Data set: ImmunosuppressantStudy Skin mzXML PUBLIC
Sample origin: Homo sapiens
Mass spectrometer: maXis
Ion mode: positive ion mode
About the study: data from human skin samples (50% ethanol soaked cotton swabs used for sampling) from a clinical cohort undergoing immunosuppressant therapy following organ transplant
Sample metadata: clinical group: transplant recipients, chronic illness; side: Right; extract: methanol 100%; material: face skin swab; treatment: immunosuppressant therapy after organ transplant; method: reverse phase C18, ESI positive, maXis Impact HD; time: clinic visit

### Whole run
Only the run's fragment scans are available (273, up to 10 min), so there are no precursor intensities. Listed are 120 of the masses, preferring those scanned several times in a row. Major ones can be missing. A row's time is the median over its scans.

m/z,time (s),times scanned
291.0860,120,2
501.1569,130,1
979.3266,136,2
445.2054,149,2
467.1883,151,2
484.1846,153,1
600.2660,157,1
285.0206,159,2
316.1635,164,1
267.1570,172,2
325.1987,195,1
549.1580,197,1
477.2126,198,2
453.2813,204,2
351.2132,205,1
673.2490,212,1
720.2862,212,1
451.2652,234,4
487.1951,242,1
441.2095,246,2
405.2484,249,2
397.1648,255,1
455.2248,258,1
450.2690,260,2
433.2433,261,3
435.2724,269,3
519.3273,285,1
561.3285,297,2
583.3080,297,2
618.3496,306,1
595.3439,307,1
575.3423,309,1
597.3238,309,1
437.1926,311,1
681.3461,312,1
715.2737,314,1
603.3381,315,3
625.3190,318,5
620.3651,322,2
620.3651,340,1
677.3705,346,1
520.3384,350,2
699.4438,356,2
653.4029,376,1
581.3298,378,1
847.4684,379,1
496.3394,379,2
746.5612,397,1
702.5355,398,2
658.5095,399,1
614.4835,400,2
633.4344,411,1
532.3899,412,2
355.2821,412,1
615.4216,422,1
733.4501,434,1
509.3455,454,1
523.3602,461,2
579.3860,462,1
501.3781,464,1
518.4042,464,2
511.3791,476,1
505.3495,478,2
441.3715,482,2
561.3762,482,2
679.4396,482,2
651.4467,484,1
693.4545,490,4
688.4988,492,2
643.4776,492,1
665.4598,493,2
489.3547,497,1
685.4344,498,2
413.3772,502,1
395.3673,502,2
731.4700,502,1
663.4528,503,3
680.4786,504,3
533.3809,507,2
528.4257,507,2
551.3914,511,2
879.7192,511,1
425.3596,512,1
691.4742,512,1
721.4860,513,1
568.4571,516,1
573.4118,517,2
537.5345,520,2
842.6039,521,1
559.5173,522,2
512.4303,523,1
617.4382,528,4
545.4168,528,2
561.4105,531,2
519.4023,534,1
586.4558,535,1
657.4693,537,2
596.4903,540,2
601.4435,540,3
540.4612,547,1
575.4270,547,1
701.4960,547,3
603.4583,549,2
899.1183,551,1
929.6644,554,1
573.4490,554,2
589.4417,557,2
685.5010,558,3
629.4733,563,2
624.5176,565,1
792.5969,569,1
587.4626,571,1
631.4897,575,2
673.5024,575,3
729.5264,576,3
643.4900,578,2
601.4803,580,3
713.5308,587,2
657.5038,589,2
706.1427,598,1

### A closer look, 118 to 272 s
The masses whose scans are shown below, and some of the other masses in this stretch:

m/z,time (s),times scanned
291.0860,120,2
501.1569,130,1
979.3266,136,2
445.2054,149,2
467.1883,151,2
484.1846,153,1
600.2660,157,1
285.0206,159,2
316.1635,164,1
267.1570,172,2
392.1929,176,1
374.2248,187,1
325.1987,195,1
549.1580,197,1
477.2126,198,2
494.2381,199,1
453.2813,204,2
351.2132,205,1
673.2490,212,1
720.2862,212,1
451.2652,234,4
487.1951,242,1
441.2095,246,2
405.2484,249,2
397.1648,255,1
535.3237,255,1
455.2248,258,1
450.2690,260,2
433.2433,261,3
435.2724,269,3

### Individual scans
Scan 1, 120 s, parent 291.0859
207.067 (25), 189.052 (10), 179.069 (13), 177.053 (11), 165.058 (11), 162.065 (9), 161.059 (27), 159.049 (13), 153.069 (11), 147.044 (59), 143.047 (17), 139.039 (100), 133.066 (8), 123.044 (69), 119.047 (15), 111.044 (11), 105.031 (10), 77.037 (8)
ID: Tentatively epicatechin, Oc1cc(O)c2c(c1)OC(c1ccc(O)c(O)c1)C(O)C2 or a related isomer (C15H14O6, [M+H]+).
Ranked candidates for C15H14O6 [M+H]+: epicatechin, Oc1cc(O)c2c(c1)OC(c1ccc(O)c(O)c1)C(O)C2 9%; 3`,4,4`,5,7-Pentahydroxyflavan, Oc1cc(O)c2c(c1)OC(c1ccc(O)c(O)c1)CC2O 4%; none of these 87%
Peak assignments: 179.069 = C10H11O3+; 161.059 = C10H9O2+; 153.069 = C12H9+; 147.044 = C9H7O2+; 139.039 = C7H7O3+; 123.044 = C7H7O2+; 111.044 = C6H7O2+

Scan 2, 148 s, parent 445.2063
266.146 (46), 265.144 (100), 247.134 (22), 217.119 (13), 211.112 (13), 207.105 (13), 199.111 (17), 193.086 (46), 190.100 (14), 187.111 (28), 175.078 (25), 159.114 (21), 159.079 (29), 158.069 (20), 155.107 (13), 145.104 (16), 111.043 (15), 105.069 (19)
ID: [M+H]+ of C21H32O10; probably dihydrophaseic acid 4-O-glucoside, CC(C=CC1(O)C2(C)COC1(C)CC(OC1OC(CO)C(O)C(O)C1O)C2)=CC(=O)O or a near isomer. Class: Prenol lipids.
Peak assignments: 265.144 = C15H21O4+; 247.134 = C15H19O3+; 211.112 = C15H15O+; 199.111 = C14H15O+; 193.086 = C11H13O3+; 187.111 = C13H15O+; 155.107 = C9H15O2+

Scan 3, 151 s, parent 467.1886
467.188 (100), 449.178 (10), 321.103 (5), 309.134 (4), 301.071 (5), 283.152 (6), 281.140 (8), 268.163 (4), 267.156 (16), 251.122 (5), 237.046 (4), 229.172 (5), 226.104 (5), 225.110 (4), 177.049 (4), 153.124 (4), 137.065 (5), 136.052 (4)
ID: Appears at about the same time as scan 2, and the two masses fit one molecule, C21H32O10, as [M+H]+ there and [M+Na]+ here. So this ion is probably C21H32NaO10+.

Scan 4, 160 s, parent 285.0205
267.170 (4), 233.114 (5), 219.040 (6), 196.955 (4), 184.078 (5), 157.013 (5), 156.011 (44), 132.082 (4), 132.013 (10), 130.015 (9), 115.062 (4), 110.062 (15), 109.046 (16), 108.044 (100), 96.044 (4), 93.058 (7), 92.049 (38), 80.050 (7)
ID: Likely Sulfachloropyridazine, Nc1ccc(S(=O)(=O)Nc2ccc(Cl)nn2)cc1 (C10H9ClN4O2S, [M+H]+). Class: Benzene and substituted derivatives.
Ranked candidates for C10H9ClN4O2S [M+H]+: Sulfachloropyridazine, Nc1ccc(S(=O)(=O)Nc2ccc(Cl)nn2)cc1 86%; Sulfaclozine, Nc1ccc(S(=O)(=O)Nc2cncc(Cl)n2)cc1 5%; none of these 9%
Peak assignments: 156.011 = C6H6NO2S+ from *S(=O)(=O)c1ccc(N)cc1; 132.082 = C9H10N+; 108.044 = C6H6NO+; 96.044 = C5H6NO+; 92.049 = C6H6N+ from *c1ccc(N)cc1; 80.050 = C5H6N+

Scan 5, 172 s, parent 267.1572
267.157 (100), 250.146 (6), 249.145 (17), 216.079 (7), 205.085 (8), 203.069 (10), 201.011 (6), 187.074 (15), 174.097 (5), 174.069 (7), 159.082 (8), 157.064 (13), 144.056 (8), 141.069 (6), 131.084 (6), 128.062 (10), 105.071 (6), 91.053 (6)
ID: No confident match or formula.

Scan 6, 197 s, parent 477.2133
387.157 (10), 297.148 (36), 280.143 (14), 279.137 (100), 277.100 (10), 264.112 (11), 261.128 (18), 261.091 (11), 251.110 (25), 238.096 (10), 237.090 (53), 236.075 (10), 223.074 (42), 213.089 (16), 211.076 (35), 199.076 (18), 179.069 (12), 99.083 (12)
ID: Ion formula probably C25H33O9+.
Ranked candidates for C25H32O9 [M+H]+: OCC1OC(OC2CCc3ccc(O)c(c3)-c3cc(ccc3O)CCC(O)C2)C(O)C(O)C1O 14%; none of these 86%
Peak assignments: 387.157 = C25H23O4+; 297.148 = C19H21O3+; 279.137 = C19H19O2+; 261.128 = C19H17O+; 261.091 = C18H13O2+; 237.090 = C16H13O2+; 223.074 = C15H11O2+; 211.076 = C14H11O2+; 199.076 = C13H11O2+

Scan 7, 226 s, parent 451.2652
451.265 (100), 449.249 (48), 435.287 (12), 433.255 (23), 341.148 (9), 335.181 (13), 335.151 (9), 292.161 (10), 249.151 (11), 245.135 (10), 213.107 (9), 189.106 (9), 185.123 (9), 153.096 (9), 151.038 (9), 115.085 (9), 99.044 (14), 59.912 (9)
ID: Neutral losses: H2O to 433.255. Low-mass fragments fit 99.044 C5H7O2+.

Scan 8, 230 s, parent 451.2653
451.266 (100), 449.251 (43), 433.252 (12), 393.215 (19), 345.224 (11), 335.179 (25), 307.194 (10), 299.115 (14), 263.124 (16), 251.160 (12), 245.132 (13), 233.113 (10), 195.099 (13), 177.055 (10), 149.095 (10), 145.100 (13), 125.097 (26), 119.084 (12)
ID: Unknown.

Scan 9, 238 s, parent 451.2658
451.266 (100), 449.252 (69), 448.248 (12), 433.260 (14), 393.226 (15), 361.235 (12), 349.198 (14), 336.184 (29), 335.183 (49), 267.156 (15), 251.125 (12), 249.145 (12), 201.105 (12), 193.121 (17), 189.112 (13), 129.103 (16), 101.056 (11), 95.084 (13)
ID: Low-mass fragments fit 129.103 C6H13N2O+.

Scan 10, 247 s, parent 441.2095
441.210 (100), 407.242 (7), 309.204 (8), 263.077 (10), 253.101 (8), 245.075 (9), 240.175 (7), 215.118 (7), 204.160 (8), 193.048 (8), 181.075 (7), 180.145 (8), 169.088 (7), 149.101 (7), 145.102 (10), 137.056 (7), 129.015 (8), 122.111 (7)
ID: The ion is C20H34NaO9+. Another ion of the same compound would help confirm this.

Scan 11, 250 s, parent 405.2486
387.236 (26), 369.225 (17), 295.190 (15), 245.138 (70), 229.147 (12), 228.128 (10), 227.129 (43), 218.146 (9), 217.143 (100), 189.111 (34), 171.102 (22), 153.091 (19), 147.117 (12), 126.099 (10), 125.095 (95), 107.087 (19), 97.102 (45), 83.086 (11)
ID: Ion formula probably C20H37O8+.
Peak assignments: 387.236 = C20H35O7+ (H2O lost); 369.225 = C20H33O6+ (2 H2O lost); 295.190 = C17H27O4+; 245.138 = C12H21O5+; 227.129 = C12H19O4+; 217.143 = C11H21O4+; 189.111 = C9H17O4+; 171.102 = C9H15O3+; 153.091 = C9H13O2+; 147.117 = C11H15+; 125.095 = C8H13O+; 97.102 = C7H13+; 83.086 = C6H11+

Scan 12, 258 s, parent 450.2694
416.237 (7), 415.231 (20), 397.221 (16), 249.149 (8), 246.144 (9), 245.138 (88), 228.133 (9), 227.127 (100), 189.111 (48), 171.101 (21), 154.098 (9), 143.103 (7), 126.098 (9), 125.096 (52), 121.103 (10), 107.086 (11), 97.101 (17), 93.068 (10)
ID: Ion formula probably C21H40NO9+.
Peak assignments: 415.231 = C21H35O8+ (H2O + NH3 lost); 397.221 = C21H33O7+ (2 H2O + NH3 lost); 245.138 = C12H21O5+; 227.127 = C12H19O4+; 189.111 = C9H17O4+; 171.101 = C9H15O3+; 125.096 = C8H13O+; 107.086 = C8H11+; 97.101 = C7H13+

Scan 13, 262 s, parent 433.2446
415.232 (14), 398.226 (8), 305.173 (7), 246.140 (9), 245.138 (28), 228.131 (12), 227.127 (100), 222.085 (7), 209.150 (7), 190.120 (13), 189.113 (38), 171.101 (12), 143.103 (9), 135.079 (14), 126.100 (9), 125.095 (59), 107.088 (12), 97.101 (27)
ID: Likely magnesium adduct ion: MgC18H39N3O5S+.

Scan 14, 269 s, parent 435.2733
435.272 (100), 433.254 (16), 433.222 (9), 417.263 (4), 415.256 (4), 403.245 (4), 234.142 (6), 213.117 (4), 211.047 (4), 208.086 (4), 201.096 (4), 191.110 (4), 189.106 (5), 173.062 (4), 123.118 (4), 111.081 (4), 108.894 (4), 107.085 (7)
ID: Ion formula probably C25H39O6+.

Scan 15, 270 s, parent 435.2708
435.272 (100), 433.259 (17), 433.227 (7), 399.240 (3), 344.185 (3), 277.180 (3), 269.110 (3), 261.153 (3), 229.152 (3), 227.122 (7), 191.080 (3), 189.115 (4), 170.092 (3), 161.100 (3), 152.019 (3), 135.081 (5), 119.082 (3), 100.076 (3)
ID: Low-mass fragments fit 170.092 C7H12N3O2+, 135.081 C9H11O+.

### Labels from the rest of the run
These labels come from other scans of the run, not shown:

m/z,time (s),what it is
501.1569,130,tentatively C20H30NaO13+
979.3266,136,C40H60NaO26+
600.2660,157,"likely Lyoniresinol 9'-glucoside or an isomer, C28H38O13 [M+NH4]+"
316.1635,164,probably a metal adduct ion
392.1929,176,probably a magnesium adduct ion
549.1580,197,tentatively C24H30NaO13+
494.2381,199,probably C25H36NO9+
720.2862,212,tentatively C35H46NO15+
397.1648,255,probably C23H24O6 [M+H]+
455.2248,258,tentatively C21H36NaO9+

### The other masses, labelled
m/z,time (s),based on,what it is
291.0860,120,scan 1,"tentatively epicatechin or an isomer, C15H14O6 [M+H]+"
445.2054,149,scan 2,"likely dihydrophaseic acid 4-O-glucoside or an isomer, C21H32O10 [M+H]+"
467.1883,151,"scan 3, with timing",probably [M+Na]+ of the molecule that gives 445.2054 (likely dihydrophaseic acid 4-O-glucoside or an isomer)
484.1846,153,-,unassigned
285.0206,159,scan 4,"likely Sulfachloropyridazine, C10H9ClN4O2S [M+H]+, often an added standard"
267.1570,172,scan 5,unassigned
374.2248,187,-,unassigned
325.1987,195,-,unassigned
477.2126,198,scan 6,tentatively C25H33O9+
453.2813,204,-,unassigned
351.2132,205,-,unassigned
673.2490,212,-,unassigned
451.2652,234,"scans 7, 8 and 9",unassigned
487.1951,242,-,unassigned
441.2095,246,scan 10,probably C20H34NaO9+
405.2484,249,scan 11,tentatively C20H37O8+
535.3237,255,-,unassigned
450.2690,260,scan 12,tentatively C21H40NO9+
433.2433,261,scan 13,probably a magnesium adduct ion
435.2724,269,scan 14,tentatively C25H39O6+

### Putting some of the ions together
- At 149 s, 2 masses probably come from one molecule, likely dihydrophaseic acid 4-O-glucoside or an isomer (C21H32O10): 445.2054 [M+H]+ and 467.1883 [M+Na]+.